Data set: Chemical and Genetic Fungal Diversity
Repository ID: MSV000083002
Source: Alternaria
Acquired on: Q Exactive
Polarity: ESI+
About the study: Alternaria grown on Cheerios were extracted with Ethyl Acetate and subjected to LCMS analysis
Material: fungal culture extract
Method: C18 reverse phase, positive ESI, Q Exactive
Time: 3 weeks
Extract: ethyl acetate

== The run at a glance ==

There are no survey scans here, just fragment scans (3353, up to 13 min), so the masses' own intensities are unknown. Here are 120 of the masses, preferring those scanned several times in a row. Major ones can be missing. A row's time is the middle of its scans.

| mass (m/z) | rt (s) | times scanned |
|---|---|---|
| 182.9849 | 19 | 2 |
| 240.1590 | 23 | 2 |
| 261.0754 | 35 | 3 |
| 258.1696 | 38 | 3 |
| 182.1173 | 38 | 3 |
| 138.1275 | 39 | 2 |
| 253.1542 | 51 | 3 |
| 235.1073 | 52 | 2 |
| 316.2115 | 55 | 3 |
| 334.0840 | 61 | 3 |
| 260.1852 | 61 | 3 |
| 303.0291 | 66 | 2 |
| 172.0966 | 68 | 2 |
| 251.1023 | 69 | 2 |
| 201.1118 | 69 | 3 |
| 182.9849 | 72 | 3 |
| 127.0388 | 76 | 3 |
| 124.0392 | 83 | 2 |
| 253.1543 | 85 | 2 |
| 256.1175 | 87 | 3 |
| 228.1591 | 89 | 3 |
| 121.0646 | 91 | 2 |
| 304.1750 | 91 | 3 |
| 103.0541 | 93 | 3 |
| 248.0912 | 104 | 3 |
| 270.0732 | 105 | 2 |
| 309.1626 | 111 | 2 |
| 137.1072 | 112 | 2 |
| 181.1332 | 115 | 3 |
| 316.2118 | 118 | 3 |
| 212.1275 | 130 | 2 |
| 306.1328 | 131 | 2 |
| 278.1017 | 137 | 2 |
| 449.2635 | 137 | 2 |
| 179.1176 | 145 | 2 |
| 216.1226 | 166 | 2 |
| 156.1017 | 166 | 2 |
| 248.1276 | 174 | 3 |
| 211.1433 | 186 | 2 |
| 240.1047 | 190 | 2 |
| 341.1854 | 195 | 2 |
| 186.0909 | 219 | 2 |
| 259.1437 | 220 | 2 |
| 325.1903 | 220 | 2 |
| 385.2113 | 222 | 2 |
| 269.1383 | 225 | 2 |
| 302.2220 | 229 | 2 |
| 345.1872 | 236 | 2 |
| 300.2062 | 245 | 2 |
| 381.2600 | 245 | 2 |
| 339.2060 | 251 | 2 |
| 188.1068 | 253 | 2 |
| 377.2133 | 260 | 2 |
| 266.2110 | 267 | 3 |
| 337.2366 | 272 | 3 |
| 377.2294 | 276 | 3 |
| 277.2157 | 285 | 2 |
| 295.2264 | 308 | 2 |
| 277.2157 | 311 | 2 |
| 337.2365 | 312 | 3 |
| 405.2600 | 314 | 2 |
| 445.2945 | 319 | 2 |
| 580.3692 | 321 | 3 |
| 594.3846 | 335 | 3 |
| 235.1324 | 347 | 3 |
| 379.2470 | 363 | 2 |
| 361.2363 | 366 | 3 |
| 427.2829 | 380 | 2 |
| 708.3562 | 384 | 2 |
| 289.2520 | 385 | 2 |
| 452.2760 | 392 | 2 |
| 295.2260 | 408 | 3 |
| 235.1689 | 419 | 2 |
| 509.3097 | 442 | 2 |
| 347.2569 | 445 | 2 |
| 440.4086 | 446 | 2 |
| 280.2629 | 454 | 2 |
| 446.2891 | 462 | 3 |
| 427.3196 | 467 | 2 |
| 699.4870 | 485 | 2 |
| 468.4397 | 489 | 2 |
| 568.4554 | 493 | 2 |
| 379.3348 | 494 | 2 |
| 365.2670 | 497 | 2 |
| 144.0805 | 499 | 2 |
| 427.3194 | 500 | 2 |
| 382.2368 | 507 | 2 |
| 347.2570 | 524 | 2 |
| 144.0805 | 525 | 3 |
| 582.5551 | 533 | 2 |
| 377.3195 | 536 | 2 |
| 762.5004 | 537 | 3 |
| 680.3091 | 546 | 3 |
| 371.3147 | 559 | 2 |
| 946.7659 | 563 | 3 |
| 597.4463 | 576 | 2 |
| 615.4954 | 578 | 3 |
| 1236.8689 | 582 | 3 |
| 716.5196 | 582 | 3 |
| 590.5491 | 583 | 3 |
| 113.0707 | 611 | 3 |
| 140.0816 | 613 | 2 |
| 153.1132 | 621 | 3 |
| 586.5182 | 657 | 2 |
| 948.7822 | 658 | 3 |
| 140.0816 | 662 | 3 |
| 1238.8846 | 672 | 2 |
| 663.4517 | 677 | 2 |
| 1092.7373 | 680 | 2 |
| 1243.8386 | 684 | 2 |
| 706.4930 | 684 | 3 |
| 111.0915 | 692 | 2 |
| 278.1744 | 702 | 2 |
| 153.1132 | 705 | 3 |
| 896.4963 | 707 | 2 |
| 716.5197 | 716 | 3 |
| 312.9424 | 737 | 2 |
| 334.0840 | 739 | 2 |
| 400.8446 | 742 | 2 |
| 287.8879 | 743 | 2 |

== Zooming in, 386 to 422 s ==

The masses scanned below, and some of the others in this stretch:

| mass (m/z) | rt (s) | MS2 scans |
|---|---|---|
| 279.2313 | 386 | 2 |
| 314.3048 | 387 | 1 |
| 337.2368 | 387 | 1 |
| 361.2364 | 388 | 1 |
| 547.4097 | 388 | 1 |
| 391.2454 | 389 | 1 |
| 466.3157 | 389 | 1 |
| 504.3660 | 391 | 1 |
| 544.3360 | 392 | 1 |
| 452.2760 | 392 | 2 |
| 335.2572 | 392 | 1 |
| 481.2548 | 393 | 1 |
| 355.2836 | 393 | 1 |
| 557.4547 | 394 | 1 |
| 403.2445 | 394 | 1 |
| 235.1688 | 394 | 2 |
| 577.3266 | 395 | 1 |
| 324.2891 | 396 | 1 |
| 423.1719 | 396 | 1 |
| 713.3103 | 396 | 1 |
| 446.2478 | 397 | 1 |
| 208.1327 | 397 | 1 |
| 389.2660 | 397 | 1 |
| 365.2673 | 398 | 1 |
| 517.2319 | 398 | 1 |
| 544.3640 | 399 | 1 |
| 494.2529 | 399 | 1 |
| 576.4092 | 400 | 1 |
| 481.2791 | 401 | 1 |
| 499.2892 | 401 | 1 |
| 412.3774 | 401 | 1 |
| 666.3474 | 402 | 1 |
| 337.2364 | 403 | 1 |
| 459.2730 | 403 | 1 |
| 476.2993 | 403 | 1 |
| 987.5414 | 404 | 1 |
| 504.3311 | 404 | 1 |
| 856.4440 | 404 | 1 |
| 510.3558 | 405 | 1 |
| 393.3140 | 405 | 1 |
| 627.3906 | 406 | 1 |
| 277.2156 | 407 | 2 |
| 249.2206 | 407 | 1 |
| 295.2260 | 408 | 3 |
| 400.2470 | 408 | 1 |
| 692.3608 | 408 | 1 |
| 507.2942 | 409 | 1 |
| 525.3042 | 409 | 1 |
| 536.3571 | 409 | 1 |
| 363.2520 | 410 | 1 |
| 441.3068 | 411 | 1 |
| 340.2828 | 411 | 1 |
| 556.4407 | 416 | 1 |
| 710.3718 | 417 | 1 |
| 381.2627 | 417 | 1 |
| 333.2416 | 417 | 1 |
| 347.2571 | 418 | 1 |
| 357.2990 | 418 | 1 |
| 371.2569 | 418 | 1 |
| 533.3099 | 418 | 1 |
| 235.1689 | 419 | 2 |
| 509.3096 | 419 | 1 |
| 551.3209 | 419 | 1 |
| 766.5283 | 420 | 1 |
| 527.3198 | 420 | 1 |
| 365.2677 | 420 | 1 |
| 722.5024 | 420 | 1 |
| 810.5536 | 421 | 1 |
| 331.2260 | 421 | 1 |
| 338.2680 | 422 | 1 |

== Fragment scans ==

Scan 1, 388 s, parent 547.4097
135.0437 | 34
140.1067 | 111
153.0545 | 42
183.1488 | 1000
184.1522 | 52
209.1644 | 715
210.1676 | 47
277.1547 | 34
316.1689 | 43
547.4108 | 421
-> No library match. Ranked ion formulas (unconfirmed): C32H55N2O5+, score 0.76. Under C32H55N2O5+: assigned ions: 209.1644 C12H21N2O+, 183.1488 C10H19N2O+, 153.0545 C8H9O3+, 140.1067 C8H14NO+.

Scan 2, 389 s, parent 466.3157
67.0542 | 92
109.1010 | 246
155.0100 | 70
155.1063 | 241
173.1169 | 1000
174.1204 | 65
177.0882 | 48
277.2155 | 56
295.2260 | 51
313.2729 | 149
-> Ion formula probably C26H44NO6+. Confidence 0.65.
Peaks: 67.0542 C5H7+ | 109.1010 C8H13+ | 155.1063 C9H15O2+ | 173.1169 C9H17O3+ | 277.2155 C18H29O2+ | 295.2260 C18H31O3+ | 313.2729 C19H37O3+

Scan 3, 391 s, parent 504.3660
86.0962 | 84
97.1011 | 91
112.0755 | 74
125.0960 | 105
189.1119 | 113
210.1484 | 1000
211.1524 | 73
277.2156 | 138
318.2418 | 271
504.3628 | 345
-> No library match. Ranked ion formulas (unconfirmed): C30H50NO5+, score 0.49. Small ions: 125.0960 C8H13O+, 112.0755 C6H10NO+, 97.1011 C7H13+, 86.0962 C5H12N+.

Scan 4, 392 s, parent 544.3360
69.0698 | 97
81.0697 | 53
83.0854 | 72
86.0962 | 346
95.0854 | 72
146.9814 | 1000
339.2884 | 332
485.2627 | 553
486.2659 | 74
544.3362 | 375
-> [M+Na]+ of LPC 18:1, C26H52NO7P. Confidence 0.90.
Peaks: 69.0698 C5H9+ | 81.0697 C6H9+ | 83.0854 C6H11+ | 86.0962 C5H12N+ | 95.0854 C7H11+ | 146.9814 C2H5NaO4P+ | 339.2884 C21H39O3+ | 485.2627 C23H43NaO7P+ (loss of C3H9N) | 544.3362 C26H52NNaO7P+ (precursor)

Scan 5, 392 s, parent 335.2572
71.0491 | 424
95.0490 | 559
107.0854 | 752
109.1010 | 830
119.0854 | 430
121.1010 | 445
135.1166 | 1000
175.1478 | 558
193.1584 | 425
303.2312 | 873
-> Composition C21H35O3+; not identified further. Confidence 1.00.
Peaks: 71.0491 C4H7O+ | 95.0490 C6H7O+ | 107.0854 C8H11+ | 109.1010 C8H13+ | 119.0854 C9H11+ | 121.1010 C9H13+ | 135.1166 C10H15+ | 175.1478 C13H19+ | 193.1584 C13H21O+ | 303.2312 C20H31O2+ (loss of CH4O)

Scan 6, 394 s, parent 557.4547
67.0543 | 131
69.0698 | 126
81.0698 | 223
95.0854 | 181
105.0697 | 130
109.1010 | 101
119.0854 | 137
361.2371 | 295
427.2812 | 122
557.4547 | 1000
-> Ion formula probably C36H61O4+. Confidence 0.70.
Peaks: 67.0543 C5H7+ | 69.0698 C5H9+ | 81.0698 C6H9+ | 95.0854 C7H11+ | 105.0697 C8H9+ | 109.1010 C8H13+ | 119.0854 C9H11+ | 361.2371 C22H33O4+ | 557.4547 C36H61O4+ (precursor)

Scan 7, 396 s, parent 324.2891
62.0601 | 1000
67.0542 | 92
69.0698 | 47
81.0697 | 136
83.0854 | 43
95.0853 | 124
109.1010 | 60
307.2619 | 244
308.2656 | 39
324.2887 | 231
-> [M+H]+ of NAE 18:2, C20H37NO2. Confidence 0.96.
Peaks: 62.0601 C2H8NO+ | 67.0542 C5H7+ | 69.0698 C5H9+ | 81.0697 C6H9+ | 83.0854 C6H11+ | 95.0853 C7H11+ | 109.1010 C8H13+ | 307.2619 C20H35O2+ (loss of NH3) | 324.2887 C20H38NO2+ (precursor)

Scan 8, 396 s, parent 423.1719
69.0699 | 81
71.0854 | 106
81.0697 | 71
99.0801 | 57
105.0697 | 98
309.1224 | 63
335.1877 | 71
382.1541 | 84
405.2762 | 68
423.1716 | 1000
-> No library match. No confident formula. Small ions: 105.0697 C8H9+, 99.0801 C6H11O+, 81.0697 C6H9+, 71.0854 C5H11+, 69.0699 C5H9+.

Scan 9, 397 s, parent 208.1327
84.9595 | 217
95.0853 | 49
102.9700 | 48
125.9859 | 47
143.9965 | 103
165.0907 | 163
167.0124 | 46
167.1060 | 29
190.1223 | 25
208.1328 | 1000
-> Ion formula probably C12H18NO2+. A better scan would help confirm this.

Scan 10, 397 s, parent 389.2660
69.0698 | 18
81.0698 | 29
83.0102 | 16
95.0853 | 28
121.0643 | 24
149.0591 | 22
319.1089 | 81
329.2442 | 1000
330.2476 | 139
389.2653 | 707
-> Likely formula C22H38O4 ([M+Na]+, ion C22H38NaO4+). Confidence 0.96.
Structure candidates for C22H38O4 [M+Na]+, most likely first: CC(=O)OC1(C)CCC2C(C)(C)CCCC2(C)C1CCC(C)CC(=O)O (7%) | C=CC(C)(O)CCC1C(C)(O)CC(OC(C)=O)C2C(C)(C)CCCC21C (5%) | none of these (88%)
Peaks: 329.2442 C20H34NaO2+ (loss of C2H4O2) | 389.2653 C22H38NaO4+ (precursor)

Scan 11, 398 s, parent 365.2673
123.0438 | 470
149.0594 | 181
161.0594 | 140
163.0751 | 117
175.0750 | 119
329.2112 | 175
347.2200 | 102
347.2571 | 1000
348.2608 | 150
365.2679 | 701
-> Composition C22H37O4+; not identified further. Confidence 1.00. Likely class: Benzene and substituted derivatives.
Peaks: 123.0438 C7H7O2+ | 149.0594 C9H9O2+ | 161.0594 C10H9O2+ | 163.0751 C10H11O2+ | 175.0750 C11H11O2+ | 347.2571 C22H35O3+ (loss of H2O) | 365.2679 C22H37O4+ (precursor)

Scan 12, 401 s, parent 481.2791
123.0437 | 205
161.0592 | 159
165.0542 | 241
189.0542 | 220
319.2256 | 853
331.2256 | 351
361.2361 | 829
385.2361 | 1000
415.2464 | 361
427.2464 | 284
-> Composition C26H41O8+; not identified further. Confidence 0.97.
Peaks: 123.0437 C7H7O2+ | 161.0592 C10H9O2+ | 165.0542 C9H9O3+ | 189.0542 C11H9O3+ | 319.2256 C20H31O3+ | 331.2256 C21H31O3+ | 361.2361 C22H33O4+ | 385.2361 C24H33O4+ | 415.2464 C25H35O5+ | 427.2464 C26H35O5+ (loss of 3 H2O)

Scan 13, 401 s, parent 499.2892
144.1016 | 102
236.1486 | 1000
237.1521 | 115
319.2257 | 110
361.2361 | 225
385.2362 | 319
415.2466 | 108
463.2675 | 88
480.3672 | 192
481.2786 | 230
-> Ion formula probably C26H43O9+. This ion alone may not settle the call.

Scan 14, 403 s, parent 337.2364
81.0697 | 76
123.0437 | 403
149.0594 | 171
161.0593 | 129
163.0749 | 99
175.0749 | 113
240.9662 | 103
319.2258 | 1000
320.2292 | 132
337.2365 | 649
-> Composition C20H33O4+; not identified further. Confidence 0.92.
Peaks: 81.0697 C6H9+ | 123.0437 C7H7O2+ | 149.0594 C9H9O2+ | 161.0593 C10H9O2+ | 163.0749 C10H11O2+ | 175.0749 C11H11O2+ | 319.2258 C20H31O3+ (loss of H2O) | 337.2365 C20H33O4+ (precursor)

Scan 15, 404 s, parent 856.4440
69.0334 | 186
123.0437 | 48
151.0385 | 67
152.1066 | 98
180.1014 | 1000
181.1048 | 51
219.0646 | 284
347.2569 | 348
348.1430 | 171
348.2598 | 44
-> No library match. No confident formula. Small ions: 152.1066 C9H14NO+, 69.0334 C4H5O+.

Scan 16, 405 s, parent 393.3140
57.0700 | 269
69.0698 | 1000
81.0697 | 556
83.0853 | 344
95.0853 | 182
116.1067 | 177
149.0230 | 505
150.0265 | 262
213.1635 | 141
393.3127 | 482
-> Composition C28H41O+; not identified further. Confidence 0.98.
Structure candidates for C28H44O3 [M+H-2H2O]+, most likely first: 3beta,5alpha-dihydroxyergosta-7,22-dien-6-one, CC(C)C(C)C=CC(C)C1CCC2C3=CC(=O)C4(O)CC(O)CCC4(C)C3CCC21C (5%) | CC(C)C(C)C=CC(C)C1CCC2C3=CC(O)C45CC(O)CCC4(C)C3(CCC21C)O5 (5%) | CC(C)C(C)C=CC(C)C1CCC2C3(O)C=CC4(O)CC(O)CCC4(C)C3=CCC12C (4%) | none of these (86%)
Peaks: 57.0700 C4H9+ | 69.0698 C5H9+ | 81.0697 C6H9+ | 83.0853 C6H11+ | 95.0853 C7H11+ | 213.1635 C16H21+ | 393.3127 C28H41O+ (precursor)

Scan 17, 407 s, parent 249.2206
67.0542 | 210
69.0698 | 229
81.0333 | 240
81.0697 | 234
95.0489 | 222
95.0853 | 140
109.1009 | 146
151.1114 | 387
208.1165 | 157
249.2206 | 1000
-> Composition C17H29O+; not identified further. Confidence 1.00.
Peaks: 67.0542 C5H7+ | 69.0698 C5H9+ | 81.0333 C5H5O+ | 81.0697 C6H9+ | 95.0489 C6H7O+ | 95.0853 C7H11+ | 109.1009 C8H13+ | 151.1114 C10H15O+ (loss of C7H14) | 249.2206 C17H29O+ (precursor)

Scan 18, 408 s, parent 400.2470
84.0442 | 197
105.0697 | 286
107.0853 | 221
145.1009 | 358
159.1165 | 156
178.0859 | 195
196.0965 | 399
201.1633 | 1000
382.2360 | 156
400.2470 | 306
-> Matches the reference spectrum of Altersetin. Formula C24H33NO4, ion [M+H]+, structure CC=CC=CC1C=CC2CC(C)CCC2C1(C)C(O)=C1C(=O)C(C(C)O)N=C1O. The isomer CC=CC=CC1C=CC2CC(C)CCC2C1(C)C(=O)c1c(O)[nH]c(C(C)O)c1O fits about as well.
Peaks: 84.0442 C4H6NO+ | 105.0697 C8H9+ | 107.0853 C8H11+ | 145.1009 C11H13+ | 159.1165 C12H15+ | 178.0859 C10H12NO2+ | 196.0965 C10H14NO3+ | 201.1633 C15H21+ | 382.2360 C24H32NO3+ (loss of H2O) | 400.2470 C24H34NO4+ (precursor)

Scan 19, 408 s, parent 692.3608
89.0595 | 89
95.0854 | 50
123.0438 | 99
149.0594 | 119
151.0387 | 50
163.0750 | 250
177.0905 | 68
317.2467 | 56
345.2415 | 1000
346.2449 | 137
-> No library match. Ranked ion formulas (unconfirmed): C36H54NO12+, score 0.10. Small ions: 123.0438 C7H7O2+, 95.0854 C7H11+, 89.0595 C4H9O2+.

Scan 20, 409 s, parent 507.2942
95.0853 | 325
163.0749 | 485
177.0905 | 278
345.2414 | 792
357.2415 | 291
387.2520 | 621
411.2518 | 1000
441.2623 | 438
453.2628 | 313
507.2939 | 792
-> Composition C28H43O8+; not identified further. Confidence 0.98.
Peaks: 95.0853 C7H11+ | 163.0749 C10H11O2+ | 177.0905 C11H13O2+ | 345.2414 C22H33O3+ | 357.2415 C23H33O3+ | 387.2520 C24H35O4+ | 411.2518 C26H35O4+ | 441.2623 C27H37O5+ | 453.2628 C28H37O5+ (loss of 3 H2O) | 507.2939 C28H43O8+ (precursor)

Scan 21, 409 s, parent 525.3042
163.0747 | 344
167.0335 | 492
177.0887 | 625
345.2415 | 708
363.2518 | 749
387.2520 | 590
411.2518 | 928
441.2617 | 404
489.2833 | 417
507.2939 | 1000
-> Composition C28H45O9+; not identified further. Confidence 0.97.
Peaks: 163.0747 C10H11O2+ | 167.0335 C8H7O4+ | 345.2415 C22H33O3+ | 363.2518 C22H35O4+ | 387.2520 C24H35O4+ | 411.2518 C26H35O4+ | 441.2617 C27H37O5+ | 489.2833 C28H41O7+ (loss of 2 H2O) | 507.2939 C28H43O8+ (loss of H2O)

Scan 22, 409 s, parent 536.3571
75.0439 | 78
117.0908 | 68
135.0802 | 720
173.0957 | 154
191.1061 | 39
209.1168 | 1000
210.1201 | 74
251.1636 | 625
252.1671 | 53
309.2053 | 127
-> Likely formula C30H46O7 ([M+NH4]+, ion C30H50NO7+). Confidence 0.97.
Peaks: 75.0439 C3H7O2+ | 117.0908 C6H13O2+ | 135.0802 C9H11O+ | 173.0957 C12H13O+ | 209.1168 C12H17O3+ | 251.1636 C15H23O3+ | 309.2053 C18H29O4+

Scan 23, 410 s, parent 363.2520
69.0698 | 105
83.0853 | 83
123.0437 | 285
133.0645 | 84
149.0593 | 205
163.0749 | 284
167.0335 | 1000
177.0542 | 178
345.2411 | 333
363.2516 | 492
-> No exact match. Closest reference: Ginkgolic acid, CCCCCCC=CCCCCCCCc1cccc(O)c1C(=O)O ([M+H]+ 347.2581), shifted by +15.9949 (+O). (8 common, 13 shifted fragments) Likely C22H34O4, observed as [M+H]+. Reads as an extra oxygen (hydroxylated or oxidized form). Treat the relationship as a lead only.
Peaks: 69.0698 C5H9+ | 83.0853 C6H11+ | 123.0437 C7H7O2+ | 133.0645 C9H9O+ | 149.0593 C9H9O2+ | 163.0749 C10H11O2+ | 167.0335 C8H7O4+ | 177.0542 C10H9O3+ | 345.2411 C22H33O3+ (loss of H2O) | 363.2516 C22H35O4+ (precursor)

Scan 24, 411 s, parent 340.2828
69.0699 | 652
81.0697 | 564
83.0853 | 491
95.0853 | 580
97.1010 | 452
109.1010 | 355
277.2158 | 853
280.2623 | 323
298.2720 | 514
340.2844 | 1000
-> Composition C20H38NO3+; not identified further. Confidence 1.00.
Peaks: 69.0699 C5H9+ | 81.0697 C6H9+ | 83.0853 C6H11+ | 95.0853 C7H11+ | 97.1010 C7H13+ | 109.1010 C8H13+ | 277.2158 C18H29O2+ | 280.2623 C18H34NO+ (loss of C2H4O2) | 340.2844 C20H38NO3+ (precursor)

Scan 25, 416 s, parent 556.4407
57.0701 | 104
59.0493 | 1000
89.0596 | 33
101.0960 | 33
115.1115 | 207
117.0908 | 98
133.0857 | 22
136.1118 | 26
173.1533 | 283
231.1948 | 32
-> Likely formula C28H58O9 ([M+NH4]+, ion C28H62NO9+). Confidence 0.97.
Structure candidates for C28H58O9 [M+NH4]+, most likely first: CCCCOCC(C)OCC(C)OCC(C)OCC(C)OCC(C)OCC(C)OCC(C)OCC(C)O (49%) | CCCCOC(C)COC(C)COC(C)COC(C)COC(C)COC(C)COC(C)COC(C)CO (8%) | none of these (43%)
Peaks: 57.0701 C4H9+ | 59.0493 C3H7O+ | 115.1115 C7H15O+ | 117.0908 C6H13O2+ | 173.1533 C10H21O2+

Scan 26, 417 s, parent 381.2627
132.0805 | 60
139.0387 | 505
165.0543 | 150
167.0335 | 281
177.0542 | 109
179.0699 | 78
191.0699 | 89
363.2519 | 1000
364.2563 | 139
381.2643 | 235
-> Composition C22H37O5+; not identified further. Confidence 0.99.
Peaks: 139.0387 C7H7O3+ | 165.0543 C9H9O3+ | 167.0335 C8H7O4+ | 177.0542 C10H9O3+ | 179.0699 C10H11O3+ | 191.0699 C11H11O3+ | 363.2519 C22H35O4+ (loss of H2O) | 381.2643 C22H37O5+ (precursor)

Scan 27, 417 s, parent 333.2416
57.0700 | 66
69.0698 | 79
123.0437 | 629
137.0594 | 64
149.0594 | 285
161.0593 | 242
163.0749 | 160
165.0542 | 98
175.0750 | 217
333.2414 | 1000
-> Composition C21H33O3+; not identified further. Confidence 1.00.
Peaks: 57.0700 C4H9+ | 69.0698 C5H9+ | 123.0437 C7H7O2+ | 137.0594 C8H9O2+ | 149.0594 C9H9O2+ | 161.0593 C10H9O2+ | 163.0749 C10H11O2+ | 165.0542 C9H9O3+ | 175.0750 C11H11O2+ | 333.2414 C21H33O3+ (precursor)

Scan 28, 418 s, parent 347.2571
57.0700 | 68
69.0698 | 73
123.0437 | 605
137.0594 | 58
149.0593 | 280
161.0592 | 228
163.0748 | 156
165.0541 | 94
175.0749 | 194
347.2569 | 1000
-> Composition C22H35O3+; not identified further. Confidence 1.00.
Peaks: 57.0700 C4H9+ | 69.0698 C5H9+ | 123.0437 C7H7O2+ | 137.0594 C8H9O2+ | 149.0593 C9H9O2+ | 161.0592 C10H9O2+ | 163.0748 C10H11O2+ | 165.0541 C9H9O3+ | 175.0749 C11H11O2+ | 347.2569 C22H35O3+ (precursor)

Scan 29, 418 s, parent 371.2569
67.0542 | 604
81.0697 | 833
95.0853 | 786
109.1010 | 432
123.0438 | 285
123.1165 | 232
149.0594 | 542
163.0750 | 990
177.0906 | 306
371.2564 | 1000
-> Composition C24H35O3+; not identified further. Confidence 0.99.
Peaks: 67.0542 C5H7+ | 81.0697 C6H9+ | 95.0853 C7H11+ | 109.1010 C8H13+ | 123.0438 C7H7O2+ | 123.1165 C9H15+ | 149.0594 C9H9O2+ | 163.0750 C10H11O2+ | 177.0906 C11H13O2+ | 371.2564 C24H35O3+ (precursor)

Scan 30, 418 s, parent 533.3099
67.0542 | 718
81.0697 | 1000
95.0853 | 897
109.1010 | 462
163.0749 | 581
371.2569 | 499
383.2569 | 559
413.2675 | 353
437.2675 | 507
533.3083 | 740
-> Composition C30H45O8+; not identified further. Confidence 0.99.
Peaks: 67.0542 C5H7+ | 81.0697 C6H9+ | 95.0853 C7H11+ | 109.1010 C8H13+ | 163.0749 C10H11O2+ | 371.2569 C24H35O3+ | 383.2569 C25H35O3+ | 413.2675 C26H37O4+ | 437.2675 C28H37O4+ | 533.3083 C30H45O8+ (precursor)

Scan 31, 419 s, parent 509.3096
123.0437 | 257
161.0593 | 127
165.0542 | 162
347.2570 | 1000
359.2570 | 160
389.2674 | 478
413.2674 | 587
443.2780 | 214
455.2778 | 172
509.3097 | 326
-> Composition C28H45O8+; not identified further. Confidence 0.98.
Peaks: 123.0437 C7H7O2+ | 161.0593 C10H9O2+ | 165.0542 C9H9O3+ | 347.2570 C22H35O3+ | 359.2570 C23H35O3+ | 389.2674 C24H37O4+ | 413.2674 C26H37O4+ | 443.2780 C27H39O5+ | 455.2778 C28H39O5+ (loss of 3 H2O) | 509.3097 C28H45O8+ (precursor)

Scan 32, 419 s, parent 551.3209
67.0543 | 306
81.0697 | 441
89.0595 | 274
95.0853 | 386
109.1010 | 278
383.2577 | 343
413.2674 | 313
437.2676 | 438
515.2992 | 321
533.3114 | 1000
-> Ion formula probably C30H47O9+. Confidence 0.57.
Peaks: 67.0543 C5H7+ | 81.0697 C6H9+ | 89.0595 C4H9O2+ | 95.0853 C7H11+ | 109.1010 C8H13+ | 383.2577 C25H35O3+ | 413.2674 C26H37O4+ | 437.2676 C28H37O4+ | 515.2992 C30H43O7+ (loss of 2 H2O) | 533.3114 C30H45O8+ (loss of H2O)

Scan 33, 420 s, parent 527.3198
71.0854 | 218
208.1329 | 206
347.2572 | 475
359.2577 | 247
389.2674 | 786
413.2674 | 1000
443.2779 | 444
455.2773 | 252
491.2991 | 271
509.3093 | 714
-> Likely formula C28H46O9 ([M+H]+, ion C28H47O9+). Confidence 0.96.
Peaks: 71.0854 C5H11+ | 347.2572 C22H35O3+ | 359.2577 C23H35O3+ | 389.2674 C24H37O4+ | 413.2674 C26H37O4+ | 443.2779 C27H39O5+ | 455.2773 C28H39O5+ | 491.2991 C28H43O7+ (loss of 2 H2O) | 509.3093 C28H45O8+ (loss of H2O)

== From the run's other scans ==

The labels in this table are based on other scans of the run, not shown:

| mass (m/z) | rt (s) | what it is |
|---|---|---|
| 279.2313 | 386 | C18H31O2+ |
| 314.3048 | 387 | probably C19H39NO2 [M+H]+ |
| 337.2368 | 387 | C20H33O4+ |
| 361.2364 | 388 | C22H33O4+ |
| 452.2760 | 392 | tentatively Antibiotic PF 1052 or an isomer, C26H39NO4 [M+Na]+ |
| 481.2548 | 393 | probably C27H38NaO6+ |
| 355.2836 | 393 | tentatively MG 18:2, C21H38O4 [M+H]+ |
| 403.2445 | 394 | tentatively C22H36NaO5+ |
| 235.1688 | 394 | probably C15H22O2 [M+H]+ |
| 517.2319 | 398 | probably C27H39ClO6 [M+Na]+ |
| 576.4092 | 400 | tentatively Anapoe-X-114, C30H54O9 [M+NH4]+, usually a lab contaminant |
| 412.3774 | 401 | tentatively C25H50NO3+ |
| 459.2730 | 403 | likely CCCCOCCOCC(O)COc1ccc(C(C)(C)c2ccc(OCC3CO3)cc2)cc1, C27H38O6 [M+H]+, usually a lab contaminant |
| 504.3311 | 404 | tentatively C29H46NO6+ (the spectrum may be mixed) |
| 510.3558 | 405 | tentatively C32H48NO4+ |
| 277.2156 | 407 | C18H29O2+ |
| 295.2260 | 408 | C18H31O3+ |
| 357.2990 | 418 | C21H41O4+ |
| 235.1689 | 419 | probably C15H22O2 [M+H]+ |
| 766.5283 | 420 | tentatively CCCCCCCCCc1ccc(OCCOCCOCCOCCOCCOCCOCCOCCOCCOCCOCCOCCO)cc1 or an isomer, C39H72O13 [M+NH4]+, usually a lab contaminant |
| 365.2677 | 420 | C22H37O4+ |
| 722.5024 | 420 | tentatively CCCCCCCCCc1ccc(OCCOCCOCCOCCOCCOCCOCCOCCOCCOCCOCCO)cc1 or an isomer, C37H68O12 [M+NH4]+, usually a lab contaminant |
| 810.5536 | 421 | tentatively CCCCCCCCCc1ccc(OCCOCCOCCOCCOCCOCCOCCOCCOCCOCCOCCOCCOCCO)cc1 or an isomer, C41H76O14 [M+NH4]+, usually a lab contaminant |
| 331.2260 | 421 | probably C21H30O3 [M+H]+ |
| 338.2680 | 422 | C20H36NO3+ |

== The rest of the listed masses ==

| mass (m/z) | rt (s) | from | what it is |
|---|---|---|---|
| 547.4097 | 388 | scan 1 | unassigned |
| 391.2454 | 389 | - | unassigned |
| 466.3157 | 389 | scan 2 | tentatively C26H44NO6+ |
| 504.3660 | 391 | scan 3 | unassigned |
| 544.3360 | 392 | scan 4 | LPC 18:1, C26H52NO7P [M+Na]+ |
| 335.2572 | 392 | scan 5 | C21H35O3+ |
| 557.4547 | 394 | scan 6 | tentatively C36H61O4+ |
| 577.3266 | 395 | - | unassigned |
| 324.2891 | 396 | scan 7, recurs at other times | NAE 18:2, C20H37NO2 [M+H]+ (perhaps background, or a peak's tail) |
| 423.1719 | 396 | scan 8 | unassigned |
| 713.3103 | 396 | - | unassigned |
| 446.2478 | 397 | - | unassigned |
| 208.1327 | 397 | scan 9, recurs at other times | tentatively C12H18NO2+ (perhaps background, or a peak's tail) |
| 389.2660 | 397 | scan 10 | probably C22H38O4 [M+Na]+ |
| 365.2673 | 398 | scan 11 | C22H37O4+ |
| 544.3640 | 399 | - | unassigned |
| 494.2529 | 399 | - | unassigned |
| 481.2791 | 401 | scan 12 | C26H41O8+ |
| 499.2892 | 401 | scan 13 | tentatively C26H43O9+ |
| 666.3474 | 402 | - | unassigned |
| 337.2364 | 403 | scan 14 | C20H33O4+ |
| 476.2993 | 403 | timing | probably [M+NH4]+ of the molecule that gives 459.2730 (C27H38O6), usually a lab contaminant |
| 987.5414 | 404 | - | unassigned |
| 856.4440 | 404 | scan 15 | unassigned |
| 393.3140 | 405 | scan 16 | C28H41O+ |
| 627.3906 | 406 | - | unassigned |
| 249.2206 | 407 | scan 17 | C17H29O+ |
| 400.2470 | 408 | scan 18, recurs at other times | putatively Altersetin or an isomer, C24H33NO4 [M+H]+ (perhaps background, or a peak's tail) |
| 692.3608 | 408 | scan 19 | unassigned |
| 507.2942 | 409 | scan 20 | C28H43O8+ |
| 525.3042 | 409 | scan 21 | C28H45O9+ |
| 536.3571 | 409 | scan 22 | probably C30H46O7 [M+NH4]+ |
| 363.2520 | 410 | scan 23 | probably C22H34O4 [M+H]+ |
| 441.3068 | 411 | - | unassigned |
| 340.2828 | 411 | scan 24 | C20H38NO3+ |
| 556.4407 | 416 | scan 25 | probably C28H58O9 [M+NH4]+ |
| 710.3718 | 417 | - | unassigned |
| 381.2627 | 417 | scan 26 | C22H37O5+ |
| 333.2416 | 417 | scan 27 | C21H33O3+ |
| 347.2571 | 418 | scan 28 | C22H35O3+ |
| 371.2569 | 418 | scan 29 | C24H35O3+ |
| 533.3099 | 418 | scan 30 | C30H45O8+ |
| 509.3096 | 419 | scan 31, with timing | probably [M+H-H2O]+ of the molecule that gives 527.3198 (C28H46O9) |
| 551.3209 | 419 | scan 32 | tentatively C30H47O9+ |
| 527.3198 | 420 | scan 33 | probably C28H46O9 [M+H]+ |

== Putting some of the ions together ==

- At 403 s, 2 masses probably come from one molecule, likely CCCCOCCOCC(O)COc1ccc(C(C)(C)c2ccc(OCC3CO3)cc2)cc1 (C27H38O6), usually a lab contaminant: 459.2730 [M+H]+ and 476.2993 [M+NH4]+.
- At 420 s, 2 masses probably come from one molecule, C28H46O9: 527.3198 [M+H]+ and 509.3096 [M+H-H2O]+.